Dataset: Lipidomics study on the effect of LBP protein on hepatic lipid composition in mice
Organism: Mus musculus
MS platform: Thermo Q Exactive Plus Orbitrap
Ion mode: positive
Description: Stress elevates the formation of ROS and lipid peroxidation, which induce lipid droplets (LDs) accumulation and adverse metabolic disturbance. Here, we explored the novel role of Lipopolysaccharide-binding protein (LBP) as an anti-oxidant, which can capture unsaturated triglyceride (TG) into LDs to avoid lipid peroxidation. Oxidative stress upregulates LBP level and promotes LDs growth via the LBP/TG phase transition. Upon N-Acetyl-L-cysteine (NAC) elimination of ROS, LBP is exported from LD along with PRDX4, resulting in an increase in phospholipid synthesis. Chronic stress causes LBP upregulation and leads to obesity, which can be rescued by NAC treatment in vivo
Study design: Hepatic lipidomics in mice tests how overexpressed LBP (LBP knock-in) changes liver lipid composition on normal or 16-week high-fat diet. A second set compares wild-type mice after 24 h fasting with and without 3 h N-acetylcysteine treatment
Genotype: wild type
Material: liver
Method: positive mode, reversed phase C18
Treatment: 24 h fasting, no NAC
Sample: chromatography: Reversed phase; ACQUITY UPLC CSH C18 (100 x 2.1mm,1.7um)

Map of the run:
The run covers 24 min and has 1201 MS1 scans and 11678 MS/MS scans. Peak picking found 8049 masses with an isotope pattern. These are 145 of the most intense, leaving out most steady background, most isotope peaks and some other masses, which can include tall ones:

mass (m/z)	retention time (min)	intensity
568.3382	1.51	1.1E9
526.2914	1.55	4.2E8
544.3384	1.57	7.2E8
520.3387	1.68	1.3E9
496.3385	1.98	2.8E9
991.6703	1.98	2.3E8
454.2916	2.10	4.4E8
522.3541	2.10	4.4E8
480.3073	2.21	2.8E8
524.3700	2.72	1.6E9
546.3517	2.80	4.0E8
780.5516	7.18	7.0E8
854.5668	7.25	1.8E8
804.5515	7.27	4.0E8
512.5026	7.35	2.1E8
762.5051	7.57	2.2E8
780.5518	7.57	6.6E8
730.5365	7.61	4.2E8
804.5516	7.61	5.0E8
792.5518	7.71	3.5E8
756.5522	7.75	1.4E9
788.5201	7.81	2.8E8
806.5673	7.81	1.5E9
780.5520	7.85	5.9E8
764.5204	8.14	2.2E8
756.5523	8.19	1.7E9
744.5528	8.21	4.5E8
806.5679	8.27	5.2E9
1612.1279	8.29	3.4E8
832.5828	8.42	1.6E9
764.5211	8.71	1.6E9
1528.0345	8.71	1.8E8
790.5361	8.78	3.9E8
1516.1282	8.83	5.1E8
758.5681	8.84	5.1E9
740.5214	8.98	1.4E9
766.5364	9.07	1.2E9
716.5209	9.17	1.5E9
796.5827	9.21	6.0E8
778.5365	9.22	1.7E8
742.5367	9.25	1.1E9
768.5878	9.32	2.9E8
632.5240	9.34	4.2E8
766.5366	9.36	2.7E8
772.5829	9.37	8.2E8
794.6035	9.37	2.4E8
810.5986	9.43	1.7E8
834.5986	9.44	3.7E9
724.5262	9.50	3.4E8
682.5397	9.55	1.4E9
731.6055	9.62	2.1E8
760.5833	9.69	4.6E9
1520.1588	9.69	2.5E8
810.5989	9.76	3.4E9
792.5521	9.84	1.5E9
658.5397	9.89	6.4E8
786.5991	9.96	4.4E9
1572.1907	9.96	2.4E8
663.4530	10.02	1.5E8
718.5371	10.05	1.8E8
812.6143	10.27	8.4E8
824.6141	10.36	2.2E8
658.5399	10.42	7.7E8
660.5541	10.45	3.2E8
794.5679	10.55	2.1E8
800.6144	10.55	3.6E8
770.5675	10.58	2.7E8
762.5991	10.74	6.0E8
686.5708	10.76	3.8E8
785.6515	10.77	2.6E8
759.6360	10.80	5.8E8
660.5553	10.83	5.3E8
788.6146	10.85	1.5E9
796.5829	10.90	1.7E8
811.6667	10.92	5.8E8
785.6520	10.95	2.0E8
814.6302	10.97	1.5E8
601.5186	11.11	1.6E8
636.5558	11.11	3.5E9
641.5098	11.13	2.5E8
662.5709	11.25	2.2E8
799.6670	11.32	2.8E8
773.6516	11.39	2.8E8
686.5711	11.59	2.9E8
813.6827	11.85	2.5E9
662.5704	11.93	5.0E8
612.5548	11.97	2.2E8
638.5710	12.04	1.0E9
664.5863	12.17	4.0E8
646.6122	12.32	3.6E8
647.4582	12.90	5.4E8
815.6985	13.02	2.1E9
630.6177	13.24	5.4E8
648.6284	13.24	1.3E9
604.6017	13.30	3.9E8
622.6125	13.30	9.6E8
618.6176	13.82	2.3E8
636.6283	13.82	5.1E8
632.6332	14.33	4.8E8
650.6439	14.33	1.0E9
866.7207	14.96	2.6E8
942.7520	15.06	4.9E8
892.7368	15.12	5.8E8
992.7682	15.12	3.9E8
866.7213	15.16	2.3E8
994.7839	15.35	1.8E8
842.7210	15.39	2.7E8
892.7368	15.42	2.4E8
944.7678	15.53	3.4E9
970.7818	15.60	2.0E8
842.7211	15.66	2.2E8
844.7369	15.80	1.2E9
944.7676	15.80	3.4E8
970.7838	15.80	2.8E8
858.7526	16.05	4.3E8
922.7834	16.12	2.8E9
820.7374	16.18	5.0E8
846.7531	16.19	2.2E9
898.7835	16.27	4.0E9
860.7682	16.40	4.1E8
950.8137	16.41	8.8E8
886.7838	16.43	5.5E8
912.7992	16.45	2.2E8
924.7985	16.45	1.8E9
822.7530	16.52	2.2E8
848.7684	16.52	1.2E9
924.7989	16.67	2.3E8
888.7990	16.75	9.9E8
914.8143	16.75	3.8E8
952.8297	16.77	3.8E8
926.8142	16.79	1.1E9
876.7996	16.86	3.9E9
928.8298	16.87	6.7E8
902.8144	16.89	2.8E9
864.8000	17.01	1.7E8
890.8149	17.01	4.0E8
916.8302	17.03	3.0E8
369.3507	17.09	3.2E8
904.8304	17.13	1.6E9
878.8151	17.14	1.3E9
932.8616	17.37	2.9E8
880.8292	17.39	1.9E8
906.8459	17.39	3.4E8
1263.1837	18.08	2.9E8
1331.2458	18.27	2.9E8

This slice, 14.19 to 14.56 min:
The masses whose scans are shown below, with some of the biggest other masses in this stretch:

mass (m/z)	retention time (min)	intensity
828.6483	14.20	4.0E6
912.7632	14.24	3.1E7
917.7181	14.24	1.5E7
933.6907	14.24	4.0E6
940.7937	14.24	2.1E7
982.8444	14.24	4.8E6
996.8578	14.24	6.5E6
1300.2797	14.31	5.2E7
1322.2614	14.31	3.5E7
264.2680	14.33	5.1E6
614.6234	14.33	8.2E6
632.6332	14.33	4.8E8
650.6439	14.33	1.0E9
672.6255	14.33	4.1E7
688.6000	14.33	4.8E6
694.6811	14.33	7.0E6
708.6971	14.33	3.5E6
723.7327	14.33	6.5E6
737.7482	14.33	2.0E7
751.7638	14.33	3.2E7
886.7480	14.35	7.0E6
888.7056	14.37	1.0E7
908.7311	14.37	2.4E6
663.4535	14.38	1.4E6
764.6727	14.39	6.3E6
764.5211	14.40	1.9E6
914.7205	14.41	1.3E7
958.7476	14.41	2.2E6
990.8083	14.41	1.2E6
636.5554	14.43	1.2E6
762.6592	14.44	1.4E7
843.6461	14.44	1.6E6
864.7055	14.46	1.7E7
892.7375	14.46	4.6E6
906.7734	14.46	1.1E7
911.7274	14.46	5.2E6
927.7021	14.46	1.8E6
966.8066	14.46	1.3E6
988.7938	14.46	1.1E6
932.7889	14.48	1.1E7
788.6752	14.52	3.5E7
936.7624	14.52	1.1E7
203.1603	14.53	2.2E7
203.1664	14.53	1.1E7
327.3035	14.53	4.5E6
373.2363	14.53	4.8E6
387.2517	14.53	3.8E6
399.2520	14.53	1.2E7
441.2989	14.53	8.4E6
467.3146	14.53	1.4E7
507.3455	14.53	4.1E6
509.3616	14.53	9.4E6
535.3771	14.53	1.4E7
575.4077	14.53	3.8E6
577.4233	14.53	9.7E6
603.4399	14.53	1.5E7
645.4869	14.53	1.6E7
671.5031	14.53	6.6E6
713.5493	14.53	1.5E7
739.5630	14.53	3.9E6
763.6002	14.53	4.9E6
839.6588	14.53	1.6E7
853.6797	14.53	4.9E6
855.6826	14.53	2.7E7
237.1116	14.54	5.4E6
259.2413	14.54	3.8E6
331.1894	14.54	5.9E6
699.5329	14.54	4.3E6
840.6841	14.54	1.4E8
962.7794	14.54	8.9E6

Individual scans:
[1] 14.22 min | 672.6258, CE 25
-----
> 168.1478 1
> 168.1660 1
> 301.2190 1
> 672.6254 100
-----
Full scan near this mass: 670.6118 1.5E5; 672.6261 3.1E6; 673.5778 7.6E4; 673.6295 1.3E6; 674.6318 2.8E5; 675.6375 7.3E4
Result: The ion is C42H83NNaO3+. Another ion of the same compound would help confirm this.

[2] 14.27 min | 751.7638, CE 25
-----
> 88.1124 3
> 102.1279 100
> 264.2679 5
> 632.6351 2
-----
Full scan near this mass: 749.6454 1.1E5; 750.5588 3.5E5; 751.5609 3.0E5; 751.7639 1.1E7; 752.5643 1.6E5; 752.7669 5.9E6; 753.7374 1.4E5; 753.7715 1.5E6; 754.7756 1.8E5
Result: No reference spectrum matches. Candidate ion formulas, none certain: C48H99N2O3+, score 0.53. If right, neutral C48H98N2O3, [M+H]+. Under C48H99N2O3+: fragment formulas: 264.2679 C18H34N+, 102.1279 C6H16N+.

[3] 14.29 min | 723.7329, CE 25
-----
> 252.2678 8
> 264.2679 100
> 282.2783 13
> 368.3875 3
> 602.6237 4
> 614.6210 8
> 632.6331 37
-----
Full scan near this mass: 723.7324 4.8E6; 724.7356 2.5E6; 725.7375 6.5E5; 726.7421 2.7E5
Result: Ion formula probably C46H95N2O3+.
Annotated peaks:
- 282.2783 C18H36NO+
- 264.2679 C18H34N+

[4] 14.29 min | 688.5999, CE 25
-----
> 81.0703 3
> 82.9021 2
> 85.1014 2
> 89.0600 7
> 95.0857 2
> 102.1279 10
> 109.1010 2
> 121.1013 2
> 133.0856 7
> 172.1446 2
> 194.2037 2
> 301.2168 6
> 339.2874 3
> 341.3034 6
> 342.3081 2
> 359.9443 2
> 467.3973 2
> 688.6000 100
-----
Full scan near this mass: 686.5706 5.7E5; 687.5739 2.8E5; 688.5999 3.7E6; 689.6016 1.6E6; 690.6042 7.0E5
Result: Appears at about the same time as scan 1, and together they fit one molecule, C42H83NO3, as [M+Na]+ there and [M+K]+ here. A weak lead: Cer 42:1;O2, C42H83NO3, [M+K]+. Another ion of the same compound would help confirm this.
Annotated peaks:
- 688.6000 C42H83KNO3+ (precursor)
- 121.1013 C9H13+
- 109.1010 C8H13+
- 102.1279 C6H16N+
- 95.0857 C7H11+
- 85.1014 C6H13+
- 81.0703 C6H9+

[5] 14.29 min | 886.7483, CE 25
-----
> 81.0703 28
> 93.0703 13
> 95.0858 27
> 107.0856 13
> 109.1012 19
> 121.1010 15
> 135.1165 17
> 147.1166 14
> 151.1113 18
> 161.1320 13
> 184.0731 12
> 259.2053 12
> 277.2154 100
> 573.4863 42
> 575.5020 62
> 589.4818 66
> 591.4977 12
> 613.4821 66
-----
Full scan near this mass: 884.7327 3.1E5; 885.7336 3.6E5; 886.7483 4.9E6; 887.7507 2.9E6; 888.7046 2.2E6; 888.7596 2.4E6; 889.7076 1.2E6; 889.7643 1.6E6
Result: Ion formula probably C55H100NO7+.
Annotated peaks:
- 613.4821 C39H65O5+
- 591.4977 C37H67O5+
- 589.4818 C37H65O5+
- 575.5020 C37H67O4+
- 573.4863 C37H65O4+
- 277.2154 C18H29O2+
- 259.2053 C18H27O+
- 161.1320 C12H17+
- 151.1113 C10H15O+
- 147.1166 C11H15+
- 135.1165 C10H15+
- 121.1010 C9H13+
- 109.1012 C8H13+
- 107.0856 C8H11+
- 95.0858 C7H11+
- 93.0703 C7H9+
- 81.0703 C6H9+

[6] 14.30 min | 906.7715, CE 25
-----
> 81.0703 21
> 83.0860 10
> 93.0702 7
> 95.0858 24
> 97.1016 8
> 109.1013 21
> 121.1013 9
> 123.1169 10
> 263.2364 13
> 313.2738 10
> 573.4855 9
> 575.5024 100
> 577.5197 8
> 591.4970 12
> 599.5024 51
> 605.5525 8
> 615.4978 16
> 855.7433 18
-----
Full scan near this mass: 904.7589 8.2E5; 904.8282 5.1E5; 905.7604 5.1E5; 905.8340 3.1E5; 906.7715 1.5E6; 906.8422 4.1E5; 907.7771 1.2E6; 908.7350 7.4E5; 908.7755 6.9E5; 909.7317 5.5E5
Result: Likely formula C55H100O8 ([M+NH4]+, ion C55H104NO8+).
Annotated peaks:
- 605.5525 C39H73O4+
- 591.4970 C37H67O5+
- 577.5197 C37H69O4+
- 575.5024 C37H67O4+
- 313.2738 C19H37O3+
- 263.2364 C18H31O+
- 123.1169 C9H15+
- 121.1013 C9H13+
- 109.1013 C8H13+
- 97.1016 C7H13+
- 95.0858 C7H11+
- 93.0702 C7H9+
- 83.0860 C6H11+
- 81.0703 C6H9+

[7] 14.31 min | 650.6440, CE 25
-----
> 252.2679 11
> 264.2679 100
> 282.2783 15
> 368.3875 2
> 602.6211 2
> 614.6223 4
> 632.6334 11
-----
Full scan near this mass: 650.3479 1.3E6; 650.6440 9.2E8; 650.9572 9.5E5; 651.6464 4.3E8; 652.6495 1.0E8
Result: Appears at about the same time as scan 4, and the two masses fit one molecule, C42H83NO3, as [M+K]+ there and [M+H]+ here. ceramide; Cer 18:1;O2/24:0; C42H83NO3; [M+H]+. Double-bond positions are not determined.
Annotated peaks:
- 632.6334 C42H82NO2+ loss of H2O
- 282.2783 C18H36NO+
- 264.2679 C18H34N+
- 252.2679 C17H34N+

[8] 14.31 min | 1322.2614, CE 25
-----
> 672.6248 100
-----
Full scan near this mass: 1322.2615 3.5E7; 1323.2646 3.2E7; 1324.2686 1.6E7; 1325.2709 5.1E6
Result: Elutes with scan 7, and together they fit one molecule, C42H83NO3, as [M+H]+ there and [2M+Na]+ here. So this ion is probably C84H166N2NaO6+.

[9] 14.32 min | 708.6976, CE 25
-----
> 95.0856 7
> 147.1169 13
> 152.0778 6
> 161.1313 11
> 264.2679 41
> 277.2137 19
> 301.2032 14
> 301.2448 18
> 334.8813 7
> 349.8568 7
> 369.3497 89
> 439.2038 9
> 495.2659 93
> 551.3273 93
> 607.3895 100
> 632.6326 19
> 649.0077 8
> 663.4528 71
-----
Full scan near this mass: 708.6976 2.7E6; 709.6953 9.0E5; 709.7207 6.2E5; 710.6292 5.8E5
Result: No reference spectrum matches. Formula: undetermined. Small ions: 147.1169 C11H15+, 95.0856 C7H11+.

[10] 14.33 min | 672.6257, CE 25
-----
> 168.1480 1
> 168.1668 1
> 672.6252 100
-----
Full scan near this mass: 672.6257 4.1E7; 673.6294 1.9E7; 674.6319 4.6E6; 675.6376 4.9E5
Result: Elutes with scan 7, and the two masses fit one molecule, C42H83NO3, as [M+H]+ there and [M+Na]+ here. The ion is then C42H83NNaO3+.

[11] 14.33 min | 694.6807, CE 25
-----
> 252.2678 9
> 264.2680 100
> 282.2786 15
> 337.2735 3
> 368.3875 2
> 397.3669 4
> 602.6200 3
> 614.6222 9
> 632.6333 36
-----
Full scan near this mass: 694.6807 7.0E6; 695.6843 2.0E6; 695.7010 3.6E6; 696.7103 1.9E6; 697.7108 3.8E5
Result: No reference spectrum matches. Candidate ion formulas, none certain: C43H88N3O3+, score 0.83. If right, neutral C43H87N3O3, [M+H]+. Under C43H88N3O3+: assigned ions: 632.6333 C42H82NO2+, 282.2786 C18H36NO+, 264.2680 C18H34N+.

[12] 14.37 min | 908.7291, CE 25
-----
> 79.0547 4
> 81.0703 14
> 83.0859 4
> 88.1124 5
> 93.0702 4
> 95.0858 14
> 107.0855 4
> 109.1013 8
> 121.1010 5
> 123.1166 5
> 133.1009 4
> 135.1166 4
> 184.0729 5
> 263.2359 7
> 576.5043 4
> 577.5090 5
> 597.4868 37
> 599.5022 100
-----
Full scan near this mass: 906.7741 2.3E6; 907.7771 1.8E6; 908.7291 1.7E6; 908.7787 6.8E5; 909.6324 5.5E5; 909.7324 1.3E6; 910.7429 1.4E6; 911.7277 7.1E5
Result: Ion formula probably C55H99NNaO7+. Another ion of the same compound would help confirm this.
Annotated peaks:
- 263.2359 C16H32NaO+
- 135.1166 C10H15+
- 133.1009 C10H13+
- 123.1166 C9H15+
- 121.1010 C9H13+
- 109.1013 C8H13+
- 107.0855 C8H11+
- 95.0858 C7H11+
- 93.0702 C7H9+
- 88.1124 C5H14N+
- 81.0703 C6H9+

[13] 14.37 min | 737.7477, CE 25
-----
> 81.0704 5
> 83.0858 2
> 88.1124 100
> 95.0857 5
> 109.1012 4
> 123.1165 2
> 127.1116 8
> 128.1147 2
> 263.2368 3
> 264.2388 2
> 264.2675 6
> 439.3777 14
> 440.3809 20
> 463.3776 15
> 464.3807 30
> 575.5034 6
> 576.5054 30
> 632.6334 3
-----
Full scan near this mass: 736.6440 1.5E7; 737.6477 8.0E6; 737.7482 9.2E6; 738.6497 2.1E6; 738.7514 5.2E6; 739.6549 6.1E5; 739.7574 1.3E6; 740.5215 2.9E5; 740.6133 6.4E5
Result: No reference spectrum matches. Formula: undetermined. Small ions: 95.0857 C7H11+, 88.1124 C5H14N+.

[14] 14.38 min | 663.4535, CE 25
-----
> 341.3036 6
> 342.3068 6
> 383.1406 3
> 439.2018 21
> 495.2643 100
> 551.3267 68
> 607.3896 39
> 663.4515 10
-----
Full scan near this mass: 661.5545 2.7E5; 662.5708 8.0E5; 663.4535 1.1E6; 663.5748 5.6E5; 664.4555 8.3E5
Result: The ion is C42H64O4P+.

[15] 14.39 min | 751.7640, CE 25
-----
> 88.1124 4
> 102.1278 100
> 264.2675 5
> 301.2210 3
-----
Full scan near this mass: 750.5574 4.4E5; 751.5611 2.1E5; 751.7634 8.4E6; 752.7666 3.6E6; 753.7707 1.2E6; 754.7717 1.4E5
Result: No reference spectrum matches. Candidate ion formulas, none certain: C48H99N2O3+, score 0.33. Small ions: 102.1278 C6H16N+.

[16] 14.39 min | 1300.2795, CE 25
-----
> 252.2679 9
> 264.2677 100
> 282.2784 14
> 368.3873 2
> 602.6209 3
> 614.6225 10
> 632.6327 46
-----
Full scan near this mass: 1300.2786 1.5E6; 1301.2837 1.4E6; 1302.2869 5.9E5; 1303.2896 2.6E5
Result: Appears at about the same time as scan 7, and together they fit one molecule, C42H83NO3, as [M+H]+ there and [2M+H]+ here. So this ion is probably C84H167N2O6+.

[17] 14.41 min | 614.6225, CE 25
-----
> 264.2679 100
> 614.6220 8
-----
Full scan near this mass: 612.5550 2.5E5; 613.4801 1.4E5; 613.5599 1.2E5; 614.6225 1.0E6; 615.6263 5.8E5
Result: Appears at about the same time as scan 7, and together they fit one molecule, C42H83NO3, as [M+H]+ there and [M+H-2H2O]+ here. Likely the lipid Cer 42:1;O2 (C42H83NO3, [M+H-2H2O]+).
Annotated peaks:
- 614.6220 C42H80NO+ (precursor)
- 264.2679 C18H34N+

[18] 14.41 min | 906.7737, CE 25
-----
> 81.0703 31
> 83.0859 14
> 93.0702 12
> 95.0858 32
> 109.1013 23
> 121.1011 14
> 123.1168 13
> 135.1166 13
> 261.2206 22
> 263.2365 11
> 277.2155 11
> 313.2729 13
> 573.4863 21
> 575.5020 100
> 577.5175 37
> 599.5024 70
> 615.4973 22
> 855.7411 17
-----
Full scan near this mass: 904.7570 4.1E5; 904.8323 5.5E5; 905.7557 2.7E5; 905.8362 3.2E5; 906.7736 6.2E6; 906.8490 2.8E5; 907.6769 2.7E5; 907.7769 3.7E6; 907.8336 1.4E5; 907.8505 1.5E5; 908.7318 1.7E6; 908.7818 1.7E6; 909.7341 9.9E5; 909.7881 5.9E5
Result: Likely formula C55H100O8 ([M+NH4]+, ion C55H104NO8+).
Annotated peaks:
- 577.5175 C37H69O4+
- 575.5020 C37H67O4+
- 573.4863 C37H65O4+
- 313.2729 C19H37O3+
- 277.2155 C18H29O2+
- 263.2365 C18H31O+
- 261.2206 C18H29O+
- 135.1166 C10H15+
- 123.1168 C9H15+
- 121.1011 C9H13+
- 109.1013 C8H13+
- 95.0858 C7H11+
- 93.0702 C7H9+
- 83.0859 C6H11+
- 81.0703 C6H9+

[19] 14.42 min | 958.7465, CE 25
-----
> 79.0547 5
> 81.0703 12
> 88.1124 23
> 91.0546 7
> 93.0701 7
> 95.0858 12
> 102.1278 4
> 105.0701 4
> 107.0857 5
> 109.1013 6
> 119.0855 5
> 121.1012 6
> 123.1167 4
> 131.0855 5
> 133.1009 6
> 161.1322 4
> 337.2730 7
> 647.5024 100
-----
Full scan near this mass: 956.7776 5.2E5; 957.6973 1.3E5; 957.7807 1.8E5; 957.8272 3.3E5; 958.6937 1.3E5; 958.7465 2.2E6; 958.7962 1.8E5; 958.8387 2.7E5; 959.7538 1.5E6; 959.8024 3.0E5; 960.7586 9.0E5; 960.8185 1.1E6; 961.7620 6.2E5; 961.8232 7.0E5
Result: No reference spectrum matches. Formula: undetermined. Small ions: 133.1009 C10H13+, 121.1012 C9H13+, 109.1013 C8H13+, 107.0857 C8H11+, 95.0858 C7H11+, 93.0701 C7H9+, 91.0546 C7H7+, 88.1124 C5H14N+, 81.0703 C6H9+, 79.0547 C6H7+.

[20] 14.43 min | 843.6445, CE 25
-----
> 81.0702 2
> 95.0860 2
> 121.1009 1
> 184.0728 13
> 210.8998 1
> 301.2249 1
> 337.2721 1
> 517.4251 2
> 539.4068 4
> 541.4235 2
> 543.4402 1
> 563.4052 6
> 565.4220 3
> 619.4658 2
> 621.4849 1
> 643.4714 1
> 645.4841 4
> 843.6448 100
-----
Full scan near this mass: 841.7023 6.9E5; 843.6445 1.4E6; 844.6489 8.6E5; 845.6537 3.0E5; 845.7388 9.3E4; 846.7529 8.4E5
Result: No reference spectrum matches. Formula: undetermined. Small ions: 121.1009 C9H13+, 95.0860 C7H11+, 81.0702 C6H9+.

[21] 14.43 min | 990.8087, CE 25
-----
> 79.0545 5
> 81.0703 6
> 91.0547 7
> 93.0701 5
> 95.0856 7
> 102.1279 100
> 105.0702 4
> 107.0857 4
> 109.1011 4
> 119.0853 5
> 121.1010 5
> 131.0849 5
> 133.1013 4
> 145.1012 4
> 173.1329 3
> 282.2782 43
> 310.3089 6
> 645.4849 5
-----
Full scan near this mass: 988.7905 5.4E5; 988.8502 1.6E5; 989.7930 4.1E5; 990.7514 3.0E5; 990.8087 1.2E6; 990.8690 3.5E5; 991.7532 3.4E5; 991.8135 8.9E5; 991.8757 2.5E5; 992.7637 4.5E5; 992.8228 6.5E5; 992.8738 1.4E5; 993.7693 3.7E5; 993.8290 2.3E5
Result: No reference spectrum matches. Formula: undetermined. Small ions: 102.1279 C6H16N+, 95.0856 C7H11+, 93.0701 C7H9+, 91.0547 C7H7+, 81.0703 C6H9+, 79.0545 C6H7+.

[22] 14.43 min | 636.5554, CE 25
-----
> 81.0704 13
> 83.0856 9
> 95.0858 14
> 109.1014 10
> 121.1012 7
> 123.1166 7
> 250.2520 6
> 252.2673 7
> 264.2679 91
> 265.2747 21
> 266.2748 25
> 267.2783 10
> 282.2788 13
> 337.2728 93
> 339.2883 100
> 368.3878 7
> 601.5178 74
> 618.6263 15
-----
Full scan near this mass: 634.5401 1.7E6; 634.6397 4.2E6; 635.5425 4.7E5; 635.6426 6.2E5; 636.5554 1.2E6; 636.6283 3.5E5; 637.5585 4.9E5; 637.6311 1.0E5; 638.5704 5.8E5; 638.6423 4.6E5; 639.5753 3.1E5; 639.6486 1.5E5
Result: The ion is C39H74NO5+.
Annotated peaks:
- 601.5178 C39H69O4+ loss of H2O + NH3
- 368.3878 C24H50NO+
- 337.2728 C21H37O3+
- 282.2788 C18H36NO+
- 264.2679 C18H34N+
- 123.1166 C9H15+
- 121.1012 C9H13+
- 109.1014 C8H13+
- 95.0858 C7H11+
- 83.0856 C6H11+
- 81.0704 C6H9+

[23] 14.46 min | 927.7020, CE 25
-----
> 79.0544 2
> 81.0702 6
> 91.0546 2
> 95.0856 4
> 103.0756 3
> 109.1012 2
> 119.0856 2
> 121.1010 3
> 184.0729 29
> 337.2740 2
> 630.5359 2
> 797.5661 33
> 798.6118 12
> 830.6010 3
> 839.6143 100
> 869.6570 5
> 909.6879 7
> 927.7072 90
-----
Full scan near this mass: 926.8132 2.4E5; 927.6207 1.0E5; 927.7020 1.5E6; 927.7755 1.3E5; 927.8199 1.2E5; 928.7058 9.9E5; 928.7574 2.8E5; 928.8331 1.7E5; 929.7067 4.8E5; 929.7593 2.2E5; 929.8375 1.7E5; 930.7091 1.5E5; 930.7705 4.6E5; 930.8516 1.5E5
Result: Comes out with scan 6, and together they fit one molecule, C55H100O8, as [M+NH4]+ there and [M+K]+ here. So this ion is probably C55H100KO8+.
Annotated peaks:
- 927.7072 C55H100KO8+ (precursor)
- 839.6143 C50H88KO7+ loss of C5H12O
- 798.6118 C48H87KO6+•
- 95.0856 C7H11+
- 81.0702 C6H9+

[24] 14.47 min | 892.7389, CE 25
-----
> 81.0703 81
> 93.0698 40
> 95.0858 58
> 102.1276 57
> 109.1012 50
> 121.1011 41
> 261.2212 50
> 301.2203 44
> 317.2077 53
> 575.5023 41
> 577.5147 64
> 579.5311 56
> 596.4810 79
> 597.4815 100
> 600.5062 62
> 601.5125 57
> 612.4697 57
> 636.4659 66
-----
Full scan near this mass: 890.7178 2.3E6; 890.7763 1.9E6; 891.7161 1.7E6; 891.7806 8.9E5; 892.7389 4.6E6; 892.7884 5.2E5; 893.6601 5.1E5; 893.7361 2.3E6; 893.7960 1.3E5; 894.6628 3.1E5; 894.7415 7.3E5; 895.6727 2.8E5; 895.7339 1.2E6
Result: Ion formula probably C57H98NO6+.

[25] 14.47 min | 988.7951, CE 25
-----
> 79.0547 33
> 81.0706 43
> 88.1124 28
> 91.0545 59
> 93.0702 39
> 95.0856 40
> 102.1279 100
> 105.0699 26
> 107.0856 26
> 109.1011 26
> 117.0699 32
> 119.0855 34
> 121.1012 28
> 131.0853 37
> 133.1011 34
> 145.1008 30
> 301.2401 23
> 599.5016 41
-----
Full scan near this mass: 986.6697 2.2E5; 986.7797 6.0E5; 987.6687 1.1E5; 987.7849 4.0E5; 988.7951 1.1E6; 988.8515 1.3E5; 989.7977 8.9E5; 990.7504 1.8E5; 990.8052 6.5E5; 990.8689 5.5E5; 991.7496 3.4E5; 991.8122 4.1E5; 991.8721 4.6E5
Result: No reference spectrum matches. Formula: undetermined. Small ions: 145.1008 C11H13+, 133.1011 C10H13+, 131.0853 C10H11+, 121.1012 C9H13+, 119.0855 C9H11+, 117.0699 C9H9+, 109.1011 C8H13+, 107.0856 C8H11+, 105.0699 C8H9+, 102.1279 C6H16N+, 95.0856 C7H11+, 93.0702 C7H9+, 91.0545 C7H7+, 88.1124 C5H14N+, 81.0706 C6H9+, 79.0547 C6H7+. Often a marker: 91.0545 (benzyl or tropylium); isomers are possible.

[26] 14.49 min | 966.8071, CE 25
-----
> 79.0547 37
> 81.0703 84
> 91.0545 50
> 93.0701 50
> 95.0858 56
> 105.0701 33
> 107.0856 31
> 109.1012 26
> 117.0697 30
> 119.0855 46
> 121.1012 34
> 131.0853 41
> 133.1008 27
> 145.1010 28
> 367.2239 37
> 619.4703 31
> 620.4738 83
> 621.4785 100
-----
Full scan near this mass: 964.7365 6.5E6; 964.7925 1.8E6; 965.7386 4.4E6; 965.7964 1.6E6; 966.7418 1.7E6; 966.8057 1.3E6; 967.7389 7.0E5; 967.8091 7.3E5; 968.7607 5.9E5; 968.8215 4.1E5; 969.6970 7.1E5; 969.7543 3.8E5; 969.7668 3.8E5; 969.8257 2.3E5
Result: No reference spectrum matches. Formula: undetermined. Small ions: 145.1010 C11H13+, 133.1008 C10H13+, 131.0853 C10H11+, 121.1012 C9H13+, 119.0855 C9H11+, 117.0697 C9H9+, 109.1012 C8H13+, 107.0856 C8H11+, 105.0701 C8H9+, 95.0858 C7H11+, 93.0701 C7H9+, 91.0545 C7H7+, 81.0703 C6H9+, 79.0547 C6H7+. Often a marker: 91.0545 (benzyl or tropylium); isomers are possible. The spectrum may be mixed.

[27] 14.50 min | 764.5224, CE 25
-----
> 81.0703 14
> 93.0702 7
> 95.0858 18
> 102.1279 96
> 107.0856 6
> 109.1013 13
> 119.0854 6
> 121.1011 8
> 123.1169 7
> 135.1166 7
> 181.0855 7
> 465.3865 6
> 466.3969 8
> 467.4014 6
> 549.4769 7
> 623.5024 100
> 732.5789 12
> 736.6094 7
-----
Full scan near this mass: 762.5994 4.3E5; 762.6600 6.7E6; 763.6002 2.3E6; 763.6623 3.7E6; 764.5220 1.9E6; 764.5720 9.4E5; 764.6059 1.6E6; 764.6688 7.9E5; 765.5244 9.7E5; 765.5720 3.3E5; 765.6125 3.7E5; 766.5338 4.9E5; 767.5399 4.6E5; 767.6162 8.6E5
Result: The ion is C43H75NO8P+. The spectrum may be mixed.
Annotated peaks:
- 181.0855 C10H13O3+
- 135.1166 C10H15+
- 123.1169 C9H15+
- 121.1011 C9H13+
- 119.0854 C9H11+
- 109.1013 C8H13+
- 107.0856 C8H11+
- 102.1279 C6H16N+
- 95.0858 C7H11+
- 93.0702 C7H9+
- 81.0703 C6H9+

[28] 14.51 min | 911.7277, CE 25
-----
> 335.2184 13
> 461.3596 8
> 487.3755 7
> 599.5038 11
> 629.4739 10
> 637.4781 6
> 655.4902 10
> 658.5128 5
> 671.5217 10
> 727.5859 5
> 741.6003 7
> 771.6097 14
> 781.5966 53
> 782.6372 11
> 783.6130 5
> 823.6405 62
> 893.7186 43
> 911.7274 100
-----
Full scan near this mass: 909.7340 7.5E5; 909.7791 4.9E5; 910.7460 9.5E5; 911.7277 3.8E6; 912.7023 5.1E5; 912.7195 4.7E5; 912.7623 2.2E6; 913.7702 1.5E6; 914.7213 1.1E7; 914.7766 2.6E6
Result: This mass peaks at the same time as that of scan 6, and the two masses fit one molecule, C55H100O8, as [M+NH4]+ there and [M+Na]+ here. That would make the ion C55H100NaO8+.
Annotated peaks:
- 911.7274 C55H100NaO8+ (precursor)
- 893.7186 C55H98NaO7+ loss of H2O
- 823.6405 C50H88NaO7+ loss of C5H12O
- 783.6130 C47H84NaO7+ loss of C8H16O
- 782.6372 C48H87NaO6+•
- 781.5966 C47H82NaO7+ loss of C8H18O
- 771.6097 C46H84NaO7+ loss of C9H16O
- 741.6003 C45H82NaO6+ loss of C10H18O2
- 671.5217 C40H72NaO6+
- 655.4902 C39H68NaO6+
- 629.4739 C37H66NaO6+
- 487.3755 C29H52NaO4+
- 461.3596 C27H50NaO4+
- 335.2184 C18H32NaO4+

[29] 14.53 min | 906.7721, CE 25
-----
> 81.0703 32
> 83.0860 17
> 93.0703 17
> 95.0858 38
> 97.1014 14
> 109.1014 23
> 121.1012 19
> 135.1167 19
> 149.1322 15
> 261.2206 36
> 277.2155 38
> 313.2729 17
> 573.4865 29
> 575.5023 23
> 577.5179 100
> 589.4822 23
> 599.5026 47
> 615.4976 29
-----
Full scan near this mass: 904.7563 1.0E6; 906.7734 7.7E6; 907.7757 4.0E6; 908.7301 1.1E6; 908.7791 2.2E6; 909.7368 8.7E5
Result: Ion formula probably C55H104NO8+.
Annotated peaks:
- 589.4822 C37H65O5+
- 577.5179 C37H69O4+
- 575.5023 C37H67O4+
- 573.4865 C37H65O4+
- 313.2729 C19H37O3+
- 277.2155 C18H29O2+
- 261.2206 C18H29O+
- 149.1322 C11H17+
- 135.1167 C10H15+
- 121.1012 C9H13+
- 109.1014 C8H13+
- 97.1014 C7H13+
- 95.0858 C7H11+
- 93.0703 C7H9+
- 83.0860 C6H11+
- 81.0703 C6H9+

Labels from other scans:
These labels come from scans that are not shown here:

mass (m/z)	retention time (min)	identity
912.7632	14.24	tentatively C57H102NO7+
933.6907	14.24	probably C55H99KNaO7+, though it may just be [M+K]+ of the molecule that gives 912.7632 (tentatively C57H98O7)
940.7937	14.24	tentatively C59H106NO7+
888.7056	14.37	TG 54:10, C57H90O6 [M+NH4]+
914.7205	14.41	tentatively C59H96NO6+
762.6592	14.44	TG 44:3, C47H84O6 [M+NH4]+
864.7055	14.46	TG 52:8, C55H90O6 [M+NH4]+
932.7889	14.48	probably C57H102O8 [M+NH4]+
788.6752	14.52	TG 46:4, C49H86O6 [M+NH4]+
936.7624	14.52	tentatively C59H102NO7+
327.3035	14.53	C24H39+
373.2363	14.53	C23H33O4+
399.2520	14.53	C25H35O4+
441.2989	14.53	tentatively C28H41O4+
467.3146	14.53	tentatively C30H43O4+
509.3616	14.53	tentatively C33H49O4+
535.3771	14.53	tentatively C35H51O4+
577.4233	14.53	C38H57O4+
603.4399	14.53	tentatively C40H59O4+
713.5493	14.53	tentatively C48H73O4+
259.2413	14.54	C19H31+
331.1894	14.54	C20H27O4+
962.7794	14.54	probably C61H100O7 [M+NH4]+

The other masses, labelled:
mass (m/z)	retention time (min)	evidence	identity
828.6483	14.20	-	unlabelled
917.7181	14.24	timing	probably [M+Na]+ of the molecule that gives 912.7632 (tentatively C57H98O7)
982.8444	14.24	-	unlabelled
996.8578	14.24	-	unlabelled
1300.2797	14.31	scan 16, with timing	probably [2M+H]+ of the molecule that gives 650.6439 (Cer 18:1;O2/24:0)
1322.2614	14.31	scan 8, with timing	probably [2M+Na]+ of the molecule that gives 650.6439 (Cer 18:1;O2/24:0)
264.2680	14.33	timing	probably an in-source fragment of the molecule that gives 650.6439 (Cer 18:1;O2/24:0)
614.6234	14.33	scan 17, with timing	probably [M+H-2H2O]+ of the molecule that gives 650.6439 (Cer 18:1;O2/24:0)
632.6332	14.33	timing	probably [M+H-H2O]+ of the molecule that gives 650.6439 (Cer 18:1;O2/24:0)
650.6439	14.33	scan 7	Cer 18:1;O2/24:0, C42H83NO3 [M+H]+
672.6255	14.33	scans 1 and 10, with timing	probably [M+Na]+ of the molecule that gives 650.6439 (Cer 18:1;O2/24:0)
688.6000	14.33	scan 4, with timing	probably [M+K]+ of the molecule that gives 650.6439 (Cer 18:1;O2/24:0)
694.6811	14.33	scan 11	unlabelled
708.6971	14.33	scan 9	unlabelled
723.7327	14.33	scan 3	tentatively C46H95N2O3+
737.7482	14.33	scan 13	unlabelled
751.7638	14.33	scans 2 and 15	unlabelled
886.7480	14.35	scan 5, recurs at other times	tentatively C55H100NO7+ (perhaps background, or a peak's tail)
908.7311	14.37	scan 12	tentatively C55H99NNaO7+
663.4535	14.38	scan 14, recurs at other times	probably C42H64O4P+ (perhaps background, or a peak's tail)
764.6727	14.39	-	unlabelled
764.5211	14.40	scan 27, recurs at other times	C43H75NO8P+ (the spectrum may be mixed) (perhaps background, or a peak's tail)
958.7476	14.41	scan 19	unlabelled
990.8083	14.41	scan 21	unlabelled
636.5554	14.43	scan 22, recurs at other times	C39H74NO5+ (perhaps background, or a peak's tail)
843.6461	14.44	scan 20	unlabelled
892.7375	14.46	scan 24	tentatively C57H98NO6+
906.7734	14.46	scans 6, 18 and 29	probably C55H100O8 [M+NH4]+
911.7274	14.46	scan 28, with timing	probably [M+Na]+ of the molecule that gives 906.7734 (C55H100O8)
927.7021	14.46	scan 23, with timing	probably [M+K]+ of the molecule that gives 906.7734 (C55H100O8)
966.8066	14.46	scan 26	unlabelled
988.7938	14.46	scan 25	unlabelled
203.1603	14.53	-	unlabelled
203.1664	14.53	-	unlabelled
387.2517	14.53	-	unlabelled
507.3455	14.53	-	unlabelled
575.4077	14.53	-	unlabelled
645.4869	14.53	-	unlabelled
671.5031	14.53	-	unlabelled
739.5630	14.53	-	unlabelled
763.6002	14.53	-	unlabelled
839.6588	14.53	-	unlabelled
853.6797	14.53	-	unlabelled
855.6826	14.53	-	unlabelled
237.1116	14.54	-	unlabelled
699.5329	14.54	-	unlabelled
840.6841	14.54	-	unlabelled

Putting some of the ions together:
- At 14.24 min, 2 masses probably come from one molecule, C57H98O7: 912.7632 [M+NH4]+ and 917.7181 [M+Na]+.
- At 14.33 min, 8 masses probably come from one molecule, Cer 18:1;O2/24:0 (C42H83NO3): 650.6439 [M+H]+, 672.6255 [M+Na]+, 688.6000 [M+K]+, 632.6332 [M+H-H2O]+, 614.6234 [M+H-2H2O]+, 1300.2797 [2M+H]+, 1322.2614 [2M+Na]+ and 264.2680 fragment.
- At 14.46 min, 3 masses probably come from one molecule, C55H100O8: 906.7734 [M+NH4]+, 911.7274 [M+Na]+ and 927.7021 [M+K]+.